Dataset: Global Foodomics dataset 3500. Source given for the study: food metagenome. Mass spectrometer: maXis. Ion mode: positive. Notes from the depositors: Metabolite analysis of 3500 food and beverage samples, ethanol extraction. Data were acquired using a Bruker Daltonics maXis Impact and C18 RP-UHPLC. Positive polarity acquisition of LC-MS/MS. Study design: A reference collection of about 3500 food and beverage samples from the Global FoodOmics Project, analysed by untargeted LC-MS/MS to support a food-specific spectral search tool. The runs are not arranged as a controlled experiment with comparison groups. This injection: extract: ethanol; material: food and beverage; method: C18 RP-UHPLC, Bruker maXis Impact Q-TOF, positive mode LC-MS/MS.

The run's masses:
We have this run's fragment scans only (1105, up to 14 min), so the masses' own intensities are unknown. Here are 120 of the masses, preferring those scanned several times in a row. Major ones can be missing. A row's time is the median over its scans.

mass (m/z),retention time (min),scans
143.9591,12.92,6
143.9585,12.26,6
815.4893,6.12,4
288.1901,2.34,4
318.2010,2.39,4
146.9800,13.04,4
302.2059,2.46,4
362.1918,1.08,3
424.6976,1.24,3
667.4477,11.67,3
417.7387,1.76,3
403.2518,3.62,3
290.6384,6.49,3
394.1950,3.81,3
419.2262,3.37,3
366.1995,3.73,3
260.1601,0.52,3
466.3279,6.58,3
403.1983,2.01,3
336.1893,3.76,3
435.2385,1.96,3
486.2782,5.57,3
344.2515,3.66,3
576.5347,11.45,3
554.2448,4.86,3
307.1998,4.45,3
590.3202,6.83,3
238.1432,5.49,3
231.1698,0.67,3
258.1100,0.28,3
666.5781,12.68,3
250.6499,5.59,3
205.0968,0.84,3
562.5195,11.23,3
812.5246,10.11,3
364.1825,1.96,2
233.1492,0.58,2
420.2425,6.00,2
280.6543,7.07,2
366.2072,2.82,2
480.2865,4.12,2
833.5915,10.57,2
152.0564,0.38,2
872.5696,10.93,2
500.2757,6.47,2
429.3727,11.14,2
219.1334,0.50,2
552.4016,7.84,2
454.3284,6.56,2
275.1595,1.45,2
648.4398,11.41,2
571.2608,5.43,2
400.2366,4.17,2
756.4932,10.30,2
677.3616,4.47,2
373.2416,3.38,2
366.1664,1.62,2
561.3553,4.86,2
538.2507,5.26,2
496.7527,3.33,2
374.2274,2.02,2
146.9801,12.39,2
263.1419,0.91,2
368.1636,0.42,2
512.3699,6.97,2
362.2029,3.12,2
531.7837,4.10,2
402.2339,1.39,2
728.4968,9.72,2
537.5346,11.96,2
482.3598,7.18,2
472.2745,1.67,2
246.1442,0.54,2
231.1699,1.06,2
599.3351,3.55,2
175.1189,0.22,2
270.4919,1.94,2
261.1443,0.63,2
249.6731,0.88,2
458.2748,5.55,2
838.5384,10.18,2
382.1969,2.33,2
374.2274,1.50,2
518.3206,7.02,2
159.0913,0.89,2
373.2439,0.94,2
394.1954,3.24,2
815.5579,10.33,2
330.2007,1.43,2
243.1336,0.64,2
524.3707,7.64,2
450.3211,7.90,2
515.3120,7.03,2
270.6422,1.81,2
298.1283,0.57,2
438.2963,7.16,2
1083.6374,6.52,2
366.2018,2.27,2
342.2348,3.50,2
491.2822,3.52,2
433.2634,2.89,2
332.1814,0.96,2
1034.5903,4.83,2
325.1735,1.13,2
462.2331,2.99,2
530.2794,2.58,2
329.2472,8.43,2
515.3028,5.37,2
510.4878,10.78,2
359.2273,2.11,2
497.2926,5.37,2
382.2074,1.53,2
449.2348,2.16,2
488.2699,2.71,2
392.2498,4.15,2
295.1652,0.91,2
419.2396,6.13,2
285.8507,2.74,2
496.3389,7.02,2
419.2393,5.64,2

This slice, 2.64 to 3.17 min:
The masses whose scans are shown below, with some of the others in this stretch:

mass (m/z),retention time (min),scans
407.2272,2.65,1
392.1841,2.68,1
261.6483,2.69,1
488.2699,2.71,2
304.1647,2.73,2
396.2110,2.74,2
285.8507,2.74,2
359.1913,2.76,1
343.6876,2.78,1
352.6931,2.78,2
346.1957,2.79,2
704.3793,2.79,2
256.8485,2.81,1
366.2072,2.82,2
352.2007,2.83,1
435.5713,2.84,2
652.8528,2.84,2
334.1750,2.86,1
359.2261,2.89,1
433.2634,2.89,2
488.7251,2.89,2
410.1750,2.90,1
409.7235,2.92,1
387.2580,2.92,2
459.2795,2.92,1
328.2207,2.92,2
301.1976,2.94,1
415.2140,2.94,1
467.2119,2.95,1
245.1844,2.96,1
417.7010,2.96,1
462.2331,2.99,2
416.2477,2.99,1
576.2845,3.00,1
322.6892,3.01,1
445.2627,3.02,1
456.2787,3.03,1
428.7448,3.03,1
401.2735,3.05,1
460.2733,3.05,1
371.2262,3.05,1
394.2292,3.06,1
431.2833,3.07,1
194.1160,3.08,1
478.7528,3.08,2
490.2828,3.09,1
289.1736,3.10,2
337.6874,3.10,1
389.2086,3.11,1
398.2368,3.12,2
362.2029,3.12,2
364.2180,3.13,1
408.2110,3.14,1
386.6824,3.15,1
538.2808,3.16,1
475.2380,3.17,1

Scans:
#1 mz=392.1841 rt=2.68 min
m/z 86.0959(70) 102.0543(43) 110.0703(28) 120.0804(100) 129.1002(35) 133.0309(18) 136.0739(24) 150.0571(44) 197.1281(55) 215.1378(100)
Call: C16H30N3O6S+; most likely C16H29N3O6S as [M+H]+. No structure assigned. (p = 0.77).
Peak formulas, by exact mass: 86.0959: C5H12N+; 102.0543: C4H8NO2+; 110.0703: C5H8N3+; 133.0309: C5H9O2S+; 150.0571: C5H12NO2S+; 197.1281: C10H17N2O2+; 215.1378: C10H19N2O3+
Candidates for C16H29N3O6S [M+H]+, with the chance of each: Leu-Glu-Met, CSCCC(NC(=O)C(CCC(=O)O)NC(=O)C(N)CC(C)C)C(=O)O, p=8%; Glu-Leu-Met, CSCCC(NC(=O)C(CC(C)C)NC(=O)C(N)CCC(=O)O)C(=O)O, p=7%; Glu-Ile-Met, CCC(C)C(NC(=O)C(N)CCC(=O)O)C(=O)NC(CCSC)C(=O)O, p=5%; Ile-Glu-Met, CCC(C)C(N)C(=O)NC(CCC(=O)O)C(=O)NC(CCSC)C(=O)O, p=5%; not listed, p=75%

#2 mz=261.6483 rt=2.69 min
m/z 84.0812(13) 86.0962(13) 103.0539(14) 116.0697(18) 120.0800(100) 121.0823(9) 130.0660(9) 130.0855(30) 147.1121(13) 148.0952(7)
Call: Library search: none. No confident formula.

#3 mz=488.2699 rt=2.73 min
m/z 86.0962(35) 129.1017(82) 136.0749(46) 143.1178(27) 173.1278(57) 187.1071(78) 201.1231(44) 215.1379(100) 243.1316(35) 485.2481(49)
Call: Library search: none. No confident formula. Fragments with one fitting formula: 143.1178 C7H15N2O+, 86.0962 C5H12N+. Possible markers: 86.0962 (leucine or isoleucine immonium).

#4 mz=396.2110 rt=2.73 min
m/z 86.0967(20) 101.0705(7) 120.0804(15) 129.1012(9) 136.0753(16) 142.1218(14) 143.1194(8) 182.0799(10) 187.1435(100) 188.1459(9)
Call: C19H30N3O6+; most likely C19H29N3O6 as [M+H]+. No structure assigned. (p = 0.96). Likely class: Polypeptides.
Peak formulas, by exact mass: 86.0967: C5H12N+; 101.0705: C4H9N2O+; 136.0753: C8H10NO+; 142.1218: C8H16NO+; 182.0799: C9H12NO3+; 187.1435: C9H19N2O2+
Candidates for C19H29N3O6 [M+H]+, with the chance of each: Thr-Leu-Tyr, CC(C)CC(NC(=O)C(N)C(C)O)C(=O)NC(Cc1ccc(O)cc1)C(=O)O, p=27%; Thr-Ile-Tyr, CCC(C)C(NC(=O)C(N)C(C)O)C(=O)NC(Cc1ccc(O)cc1)C(=O)O, p=11%; not listed, p=62%

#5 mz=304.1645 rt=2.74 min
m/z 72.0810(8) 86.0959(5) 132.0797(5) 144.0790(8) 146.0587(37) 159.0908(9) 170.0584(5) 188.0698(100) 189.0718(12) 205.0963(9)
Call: Tentatively Val-trp, CC(C)C(N)C(=O)NC(Cc1c[nH]c2ccccc12)C(=O)O or a related isomer (C16H21N3O3, [M+H]+). (p = 0.62). Likely class: Carboxylic acids and derivatives.
Peak formulas, by exact mass: 72.0810: C4H10N+; 86.0959: C5H12N+; 132.0797: C9H10N+; 146.0587: C9H8NO+; 159.0908: C10H11N2+; 188.0698: C11H10NO2+; 205.0963: C11H13N2O2+ (loss of C5H9NO)

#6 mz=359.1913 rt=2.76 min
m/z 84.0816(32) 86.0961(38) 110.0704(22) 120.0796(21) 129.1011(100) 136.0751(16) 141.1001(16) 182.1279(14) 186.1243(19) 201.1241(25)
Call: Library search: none. No confident formula. Fragments with one fitting formula: 110.0704 C5H8N3+, 86.0961 C5H12N+. Possible markers: 110.0704 (histidine immonium), 86.0961 (leucine or isoleucine immonium).

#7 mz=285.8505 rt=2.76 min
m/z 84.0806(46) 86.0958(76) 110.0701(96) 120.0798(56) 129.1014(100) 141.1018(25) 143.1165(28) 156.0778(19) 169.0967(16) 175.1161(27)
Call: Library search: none. No confident formula. Fragments with one fitting formula: 84.0806 C5H10N+. Possible markers: 84.0806 (lysine or pipecolate immonium).

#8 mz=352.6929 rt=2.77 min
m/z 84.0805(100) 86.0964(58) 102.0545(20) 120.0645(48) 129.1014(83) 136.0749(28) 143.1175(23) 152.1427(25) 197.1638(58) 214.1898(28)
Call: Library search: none. No confident formula. Fragments with one fitting formula: 152.1427 C10H18N+, 143.1175 C7H15N2O+, 120.0645 C4H10NO3+, 102.0545 C4H8NO2+, 86.0964 C5H12N+, 84.0805 C5H10N+. Possible markers: 86.0964 (leucine or isoleucine immonium), 84.0805 (lysine or pipecolate immonium).

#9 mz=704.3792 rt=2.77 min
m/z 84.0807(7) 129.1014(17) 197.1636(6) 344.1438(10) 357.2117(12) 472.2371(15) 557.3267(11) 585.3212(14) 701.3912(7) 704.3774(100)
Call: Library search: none. No confident formula. Fragments with one fitting formula: 84.0807 C5H10N+. Possible markers: 84.0807 (lysine or pipecolate immonium).

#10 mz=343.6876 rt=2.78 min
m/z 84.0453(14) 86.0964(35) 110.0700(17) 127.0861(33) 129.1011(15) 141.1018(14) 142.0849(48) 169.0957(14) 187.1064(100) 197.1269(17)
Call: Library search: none. No confident formula. Fragments with one fitting formula: 141.1018 C7H13N2O+, 86.0964 C5H12N+. Possible markers: 86.0964 (leucine or isoleucine immonium).

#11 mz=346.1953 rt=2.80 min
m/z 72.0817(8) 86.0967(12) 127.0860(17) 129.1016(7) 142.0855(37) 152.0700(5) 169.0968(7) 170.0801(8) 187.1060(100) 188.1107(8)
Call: Ion formula C15H28N3O6+; adduct and structure open.

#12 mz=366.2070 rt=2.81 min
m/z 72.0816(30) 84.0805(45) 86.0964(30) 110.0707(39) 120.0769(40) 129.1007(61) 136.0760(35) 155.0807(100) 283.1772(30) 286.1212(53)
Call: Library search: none. No confident formula. Fragments with one fitting formula: 136.0760 C8H10NO+, 110.0707 C5H8N3+, 86.0964 C5H12N+, 84.0805 C5H10N+. Possible markers: 136.0760 (tyrosine immonium), 110.0707 (histidine immonium), 86.0964 (leucine or isoleucine immonium).

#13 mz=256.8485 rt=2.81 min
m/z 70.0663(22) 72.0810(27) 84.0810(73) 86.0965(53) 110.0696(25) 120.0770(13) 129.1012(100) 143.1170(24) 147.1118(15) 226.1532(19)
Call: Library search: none. No confident formula.

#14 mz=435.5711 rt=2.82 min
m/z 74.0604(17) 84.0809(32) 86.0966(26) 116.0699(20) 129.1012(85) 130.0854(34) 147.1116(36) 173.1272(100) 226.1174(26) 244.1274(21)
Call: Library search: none. No confident formula. Fragments with one fitting formula: 147.1116 C6H15N2O2+, 116.0699 C5H10NO2+, 86.0966 C5H12N+, 84.0809 C5H10N+, 74.0604 C3H8NO+. Possible markers: 86.0966 (leucine or isoleucine immonium), 84.0809 (lysine or pipecolate immonium).

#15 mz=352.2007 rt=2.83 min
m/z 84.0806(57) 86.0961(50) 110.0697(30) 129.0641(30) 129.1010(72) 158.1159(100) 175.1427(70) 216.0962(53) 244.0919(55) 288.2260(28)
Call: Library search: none. No confident formula. Fragments with one fitting formula: 86.0961 C5H12N+, 84.0806 C5H10N+. Possible markers: 86.0961 (leucine or isoleucine immonium), 84.0806 (lysine or pipecolate immonium).

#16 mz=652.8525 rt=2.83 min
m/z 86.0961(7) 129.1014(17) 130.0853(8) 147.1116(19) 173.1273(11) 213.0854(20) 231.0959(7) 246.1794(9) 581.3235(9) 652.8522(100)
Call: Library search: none. No confident formula. Fragments with one fitting formula: 147.1116 C6H15N2O2+, 86.0961 C5H12N+. Possible markers: 86.0961 (leucine or isoleucine immonium).

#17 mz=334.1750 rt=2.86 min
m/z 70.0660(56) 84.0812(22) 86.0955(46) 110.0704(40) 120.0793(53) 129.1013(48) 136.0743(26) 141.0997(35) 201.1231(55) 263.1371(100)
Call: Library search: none. No confident formula. Fragments with one fitting formula: 110.0704 C5H8N3+, 86.0955 C5H12N+, 84.0812 C5H10N+. Possible markers: 110.0704 (histidine immonium), 86.0955 (leucine or isoleucine immonium), 84.0812 (lysine or pipecolate immonium).

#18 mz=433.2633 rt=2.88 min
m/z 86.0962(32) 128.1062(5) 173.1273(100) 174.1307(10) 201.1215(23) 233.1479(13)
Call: C19H37N4O7+; most likely C19H36N4O7 as [M+H]+. No structure assigned. (p = 0.98).
Peak formulas, by exact mass: 86.0962: C5H12N+; 128.1062: C7H14NO+; 173.1273: C8H17N2O2+; 233.1479: C10H21N2O4+
Candidates for C19H36N4O7 [M+H]+, with the chance of each: CC(C)CC(NC(=O)C(NC(=O)C(N)C(C)O)C(C)C)C(=O)NC(C(=O)O)C(C)O (in silico), p=8%; CCC(C)C(NC(=O)C(NC(=O)C(N)C(C)O)C(C)C)C(=O)NC(C(=O)O)C(C)O (in silico), p=3%; not listed, p=89%

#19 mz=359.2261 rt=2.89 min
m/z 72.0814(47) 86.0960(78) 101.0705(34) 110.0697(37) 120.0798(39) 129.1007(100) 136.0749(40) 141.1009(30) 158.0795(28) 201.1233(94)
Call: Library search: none. No confident formula. Fragments with one fitting formula: 101.0705 C4H9N2O+, 86.0960 C5H12N+, 72.0814 C4H10N+. Possible markers: 86.0960 (leucine or isoleucine immonium).

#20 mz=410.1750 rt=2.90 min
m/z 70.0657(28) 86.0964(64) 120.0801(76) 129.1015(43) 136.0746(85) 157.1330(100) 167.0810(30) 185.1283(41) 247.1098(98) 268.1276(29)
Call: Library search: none. No confident formula. Fragments with one fitting formula: 157.1330 C8H17N2O+, 86.0964 C5H12N+, 70.0657 C4H8N+. Possible markers: 86.0964 (leucine or isoleucine immonium), 70.0657 (proline immonium).

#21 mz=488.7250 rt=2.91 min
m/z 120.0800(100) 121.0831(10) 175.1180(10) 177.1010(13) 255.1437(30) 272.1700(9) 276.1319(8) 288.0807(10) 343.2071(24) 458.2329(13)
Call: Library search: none. No confident formula.

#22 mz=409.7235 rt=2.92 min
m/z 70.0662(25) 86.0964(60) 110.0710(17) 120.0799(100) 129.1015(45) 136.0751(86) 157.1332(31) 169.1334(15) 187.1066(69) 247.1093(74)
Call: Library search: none. No confident formula. Fragments with one fitting formula: 169.1334 C9H17N2O+, 157.1332 C8H17N2O+, 110.0710 C5H8N3+, 86.0964 C5H12N+. Possible markers: 110.0710 (histidine immonium), 86.0964 (leucine or isoleucine immonium).

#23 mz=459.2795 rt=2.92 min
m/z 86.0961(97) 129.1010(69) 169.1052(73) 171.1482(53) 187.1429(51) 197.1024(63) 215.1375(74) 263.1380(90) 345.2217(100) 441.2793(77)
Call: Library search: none. No confident formula. Fragments with one fitting formula: 86.0961 C5H12N+. Possible markers: 86.0961 (leucine or isoleucine immonium).

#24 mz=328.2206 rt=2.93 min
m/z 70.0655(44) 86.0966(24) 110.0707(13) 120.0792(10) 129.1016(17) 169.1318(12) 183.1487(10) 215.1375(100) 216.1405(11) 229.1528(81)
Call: Tentatively CCC(C)C(NC(=O)C1CCCN1C(=O)C(N)C(C)C)C(=O)O or a related isomer (C16H29N3O4, [M+H]+). (p = 0.52).
Peak formulas, by exact mass: 70.0655: C4H8N+; 86.0966: C5H12N+; 110.0707: C5H8N3+; 183.1487: C10H19N2O+; 215.1375: C10H19N2O3+; 229.1528: C11H21N2O3+ (loss of C5H9NO)
Candidates for C16H29N3O4 [M+H]+, with the chance of each: CCC(C)C(NC(=O)C1CCCN1C(=O)C(N)C(C)C)C(=O)O, p=32%; Diprotin B, CC(C)CC(NC(=O)C1CCCN1C(=O)C(N)C(C)C)C(=O)O, p=21%; Ile-Pro-Val, CCC(C)C(N)C(=O)N1CCCC1C(=O)NC(C(=O)O)C(C)C, p=4%; not listed, p=43%

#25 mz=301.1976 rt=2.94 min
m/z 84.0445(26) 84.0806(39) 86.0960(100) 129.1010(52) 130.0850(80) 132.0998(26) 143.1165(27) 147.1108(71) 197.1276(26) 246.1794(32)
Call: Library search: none. No confident formula. Fragments with one fitting formula: 86.0960 C5H12N+, 84.0806 C5H10N+, 84.0445 C4H6NO+. Possible markers: 86.0960 (leucine or isoleucine immonium), 84.0806 (lysine or pipecolate immonium), 84.0445 (glutamate or glutamine fragment).

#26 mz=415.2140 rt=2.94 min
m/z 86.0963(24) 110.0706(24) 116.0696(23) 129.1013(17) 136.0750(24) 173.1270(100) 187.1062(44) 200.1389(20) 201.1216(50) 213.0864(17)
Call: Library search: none. No confident formula. Fragments with one fitting formula: 116.0696 C5H10NO2+, 110.0706 C5H8N3+, 86.0963 C5H12N+. Possible markers: 110.0706 (histidine immonium), 86.0963 (leucine or isoleucine immonium).

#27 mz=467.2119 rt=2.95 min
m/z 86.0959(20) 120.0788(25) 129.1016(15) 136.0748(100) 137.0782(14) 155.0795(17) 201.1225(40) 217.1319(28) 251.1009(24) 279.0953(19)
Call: Tentative composition C21H31N4O8+. (p = 0.59).
Peak formulas, by exact mass: 86.0959: C5H12N+; 136.0748: C8H10NO+; 201.1225: C9H17N2O3+; 217.1319: C13H17N2O+; 251.1009: C12H15N2O4+; 279.0953: C13H15N2O5+
Candidates for C21H30N4O8 [M+H]+, with the chance of each: CC(C)CC(NC(=O)C(N)CC(=O)O)C(=O)NC(Cc1ccc(O)cc1)C(=O)NCC(=O)O, p=15%; not listed, p=85%

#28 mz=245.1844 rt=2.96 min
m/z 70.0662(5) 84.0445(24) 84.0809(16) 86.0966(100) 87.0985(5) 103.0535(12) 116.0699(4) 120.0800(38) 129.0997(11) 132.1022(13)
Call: Ion formula C12H25N2O3+; adduct and structure open. (p = 1.00). Likely class: Carboxylic acids and derivatives. May be an in-source fragment.
Peak formulas, by exact mass: 84.0445: C4H6NO+; 84.0809: C5H10N+; 86.0966: C5H12N+; 103.0535: C8H7+; 116.0699: C5H10NO2+; 132.1022: C6H14NO2+

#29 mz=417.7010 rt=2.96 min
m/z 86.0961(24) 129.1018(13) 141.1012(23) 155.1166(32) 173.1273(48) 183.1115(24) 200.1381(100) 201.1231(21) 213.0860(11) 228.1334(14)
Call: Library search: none. No confident formula. Fragments with one fitting formula: 86.0961 C5H12N+. Possible markers: 86.0961 (leucine or isoleucine immonium).

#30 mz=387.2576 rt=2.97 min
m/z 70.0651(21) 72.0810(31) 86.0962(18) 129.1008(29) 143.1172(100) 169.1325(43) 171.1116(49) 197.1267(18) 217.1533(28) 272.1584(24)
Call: C18H35N4O5+; most likely C18H34N4O5 as [M+H]+. No structure assigned. (p = 0.92). Likely class: Polypeptides.
Peak formulas, by exact mass: 70.0651: C4H8N+; 72.0810: C4H10N+; 86.0962: C5H12N+; 143.1172: C7H15N2O+; 169.1325: C9H17N2O+; 171.1116: C8H15N2O2+; 217.1533: C10H21N2O3+; 272.1584: C12H22N3O4+
Candidates for C18H34N4O5 [M+H]+, with the chance of each: CC(N)C(=O)NC(C(=O)NC(C(=O)NC(C(=O)O)C(C)C)C(C)C)C(C)C (in silico), p=4%; CCC(C)C(NC(=O)CN)C(=O)NC(C(=O)NC(C(=O)O)C(C)C)C(C)C (in silico), p=3%; CC(C)CC(NC(=O)CN)C(=O)NC(C(=O)NC(C(=O)O)C(C)C)C(C)C (in silico), p=3%; not listed, p=90%

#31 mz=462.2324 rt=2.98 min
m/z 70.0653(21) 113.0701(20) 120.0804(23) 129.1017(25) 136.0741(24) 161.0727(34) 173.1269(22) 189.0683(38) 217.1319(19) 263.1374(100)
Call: Ion formula C21H36NO10+; adduct and structure open. This scan alone may not settle the call.

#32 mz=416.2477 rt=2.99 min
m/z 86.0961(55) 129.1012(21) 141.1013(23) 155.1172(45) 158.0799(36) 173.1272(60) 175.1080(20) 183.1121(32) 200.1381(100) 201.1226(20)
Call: C18H34N5O6+; most likely C18H33N5O6 as [M+H]+. No structure assigned. (p = 0.93). Likely class: Polypeptides.
Peak formulas, by exact mass: 86.0961: C5H12N+; 141.1013: C7H13N2O+; 155.1172: C8H15N2O+; 158.0799: C7H12NO3+; 173.1272: C8H17N2O2+; 175.1080: C7H15N2O3+; 183.1121: C9H15N2O2+; 200.1381: C9H18N3O2+; 201.1226: C9H17N2O3+

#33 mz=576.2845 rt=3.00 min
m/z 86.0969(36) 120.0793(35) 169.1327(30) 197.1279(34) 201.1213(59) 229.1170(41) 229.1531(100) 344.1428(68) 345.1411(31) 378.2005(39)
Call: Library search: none. No confident formula. Fragments with one fitting formula: 86.0969 C5H12N+. Possible markers: 86.0969 (leucine or isoleucine immonium).

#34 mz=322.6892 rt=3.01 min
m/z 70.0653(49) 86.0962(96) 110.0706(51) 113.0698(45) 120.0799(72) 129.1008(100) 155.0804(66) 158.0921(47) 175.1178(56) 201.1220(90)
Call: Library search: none. No confident formula. Fragments with one fitting formula: 113.0698 C5H9N2O+, 110.0706 C5H8N3+, 86.0962 C5H12N+, 70.0653 C4H8N+. Possible markers: 110.0706 (histidine immonium), 86.0962 (leucine or isoleucine immonium), 70.0653 (proline immonium).

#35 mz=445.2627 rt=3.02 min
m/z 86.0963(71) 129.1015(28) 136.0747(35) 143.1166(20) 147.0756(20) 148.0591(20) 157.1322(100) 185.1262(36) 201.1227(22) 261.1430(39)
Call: Tentative composition C20H37N4O7+. This scan alone may not settle the call. (p = 0.67).
Peak formulas, by exact mass: 86.0963: C5H12N+; 136.0747: C8H10NO+; 143.1166: C7H15N2O+; 147.0756: C5H11N2O3+; 148.0591: C5H10NO4+; 157.1322: C8H17N2O+; 201.1227: C9H17N2O3+; 261.1430: C11H21N2O5+
Candidates for C20H36N4O7 [M+H]+, with the chance of each: CC(C)CC(N)C(=O)NC(C(=O)NC(C(=O)NC(CC(=O)O)C(=O)O)C(C)C)C(C)C (in silico), p=6%; CCC(C)C(NC(=O)C(NC(=O)C(N)C(C)C)C(C)C)C(=O)NC(CC(=O)O)C(=O)O, p=4%; not listed, p=90%

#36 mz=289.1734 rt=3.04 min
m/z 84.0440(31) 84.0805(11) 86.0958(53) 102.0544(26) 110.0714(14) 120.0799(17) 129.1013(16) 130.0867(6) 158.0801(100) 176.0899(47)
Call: C13H25N2O5+; most likely C13H24N2O5 as [M+H]+. No structure assigned. (p = 0.95). Likely class: Carboxylic acids and derivatives.
Peak formulas, by exact mass: 84.0440: C4H6NO+; 84.0805: C5H10N+; 86.0958: C5H12N+; 102.0544: C4H8NO2+; 130.0867: C6H12NO2+; 158.0801: C7H12NO3+
Candidates for C13H24N2O5 [M+H]+, with the chance of each: CCOC(=O)C(CCC(=O)O)NC(=O)C(N)C(C)CC (in silico), p=13%; not listed, p=87%

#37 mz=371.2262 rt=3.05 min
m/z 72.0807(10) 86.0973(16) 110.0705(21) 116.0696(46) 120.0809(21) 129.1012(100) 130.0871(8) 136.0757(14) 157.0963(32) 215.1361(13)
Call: C17H31N4O5+; most likely C17H30N4O5 as [M+H]+. No structure assigned. (p = 0.95).
Peak formulas, by exact mass: 72.0807: C4H10N+; 110.0705: C5H8N3+; 116.0696: C5H10NO2+; 136.0757: C8H10NO+; 157.0963: C7H13N2O2+
Candidates for C17H30N4O5 [M+H]+, with the chance of each: CC(C)C(NC(=O)CN)C(=O)NC(C(=O)N1CCCC1C(=O)O)C(C)C (in silico), p=18%; not listed, p=82%

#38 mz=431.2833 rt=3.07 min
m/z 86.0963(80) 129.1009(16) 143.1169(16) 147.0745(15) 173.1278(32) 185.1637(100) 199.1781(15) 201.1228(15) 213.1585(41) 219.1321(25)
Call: C20H39N4O6+; most likely C20H38N4O6 as [M+H]+. No structure assigned. (p = 0.78). Likely class: Polypeptides.
Peak formulas, by exact mass: 86.0963: C5H12N+; 143.1169: C7H15N2O+; 173.1278: C8H17N2O2+; 185.1637: C10H21N2O+; 201.1228: C9H17N2O3+; 213.1585: C11H21N2O2+

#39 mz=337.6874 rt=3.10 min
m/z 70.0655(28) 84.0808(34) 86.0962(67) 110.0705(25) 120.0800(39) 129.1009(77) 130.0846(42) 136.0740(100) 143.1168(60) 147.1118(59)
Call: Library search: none. No confident formula. Fragments with one fitting formula: 110.0705 C5H8N3+, 86.0962 C5H12N+, 84.0808 C5H10N+, 70.0655 C4H8N+. Possible markers: 110.0705 (histidine immonium), 86.0962 (leucine or isoleucine immonium), 84.0808 (lysine or pipecolate immonium).

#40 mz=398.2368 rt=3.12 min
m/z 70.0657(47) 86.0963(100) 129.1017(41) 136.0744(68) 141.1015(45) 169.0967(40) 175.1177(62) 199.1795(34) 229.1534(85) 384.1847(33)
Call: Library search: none. No confident formula. Fragments with one fitting formula: 169.0967 C8H13N2O2+, 86.0963 C5H12N+, 70.0657 C4H8N+. Possible markers: 86.0963 (leucine or isoleucine immonium), 70.0657 (proline immonium).

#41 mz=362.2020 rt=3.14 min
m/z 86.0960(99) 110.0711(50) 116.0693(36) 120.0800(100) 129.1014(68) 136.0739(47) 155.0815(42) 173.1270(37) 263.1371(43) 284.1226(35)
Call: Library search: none. No confident formula. Fragments with one fitting formula: 86.0960 C5H12N+. Possible markers: 86.0960 (leucine or isoleucine immonium).

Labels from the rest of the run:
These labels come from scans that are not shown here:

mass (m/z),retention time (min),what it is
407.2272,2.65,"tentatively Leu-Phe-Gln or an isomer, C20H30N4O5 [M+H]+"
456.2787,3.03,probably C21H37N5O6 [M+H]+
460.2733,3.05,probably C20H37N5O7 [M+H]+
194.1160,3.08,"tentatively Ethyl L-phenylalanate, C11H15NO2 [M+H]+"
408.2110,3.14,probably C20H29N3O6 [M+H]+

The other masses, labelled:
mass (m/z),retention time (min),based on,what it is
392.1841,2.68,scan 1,probably C16H29N3O6S [M+H]+
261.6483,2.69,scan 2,unassigned
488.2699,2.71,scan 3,unassigned
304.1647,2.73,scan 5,"tentatively Val-trp or an isomer, C16H21N3O3 [M+H]+"
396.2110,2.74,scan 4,probably C19H29N3O6 [M+H]+
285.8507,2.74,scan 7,unassigned
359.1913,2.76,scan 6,unassigned
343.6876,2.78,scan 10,unassigned
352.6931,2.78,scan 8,unassigned
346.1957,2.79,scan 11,probably C15H28N3O6+
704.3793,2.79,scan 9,unassigned
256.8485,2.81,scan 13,unassigned
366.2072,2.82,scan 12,unassigned
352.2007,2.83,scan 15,unassigned
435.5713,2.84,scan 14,unassigned
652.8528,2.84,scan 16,unassigned
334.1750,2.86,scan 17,unassigned
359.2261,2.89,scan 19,unassigned
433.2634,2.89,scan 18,probably C19H36N4O7 [M+H]+
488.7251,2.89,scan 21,unassigned
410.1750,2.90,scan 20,unassigned
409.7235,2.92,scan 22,unassigned
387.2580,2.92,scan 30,probably C18H34N4O5 [M+H]+
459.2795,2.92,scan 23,unassigned
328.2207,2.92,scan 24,"tentatively CCC(C)C(NC(=O)C1CCCN1C(=O)C(N)C(C)C)C(=O)O or an isomer, C16H29N3O4 [M+H]+"
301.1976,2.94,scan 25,unassigned
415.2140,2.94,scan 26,unassigned
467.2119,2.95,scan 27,tentatively C21H31N4O8+
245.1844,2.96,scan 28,C12H25N2O3+
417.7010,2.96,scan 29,unassigned
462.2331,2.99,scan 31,probably C21H36NO10+
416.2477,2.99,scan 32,probably C18H33N5O6 [M+H]+
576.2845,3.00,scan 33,unassigned
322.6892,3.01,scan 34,unassigned
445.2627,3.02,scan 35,tentatively C20H37N4O7+
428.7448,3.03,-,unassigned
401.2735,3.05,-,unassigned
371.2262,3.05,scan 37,probably C17H30N4O5 [M+H]+
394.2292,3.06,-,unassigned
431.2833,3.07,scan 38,probably C20H38N4O6 [M+H]+
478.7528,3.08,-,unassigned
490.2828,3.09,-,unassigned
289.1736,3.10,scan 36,probably C13H24N2O5 [M+H]+
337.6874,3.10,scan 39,unassigned
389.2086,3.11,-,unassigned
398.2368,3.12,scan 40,unassigned
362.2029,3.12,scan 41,unassigned
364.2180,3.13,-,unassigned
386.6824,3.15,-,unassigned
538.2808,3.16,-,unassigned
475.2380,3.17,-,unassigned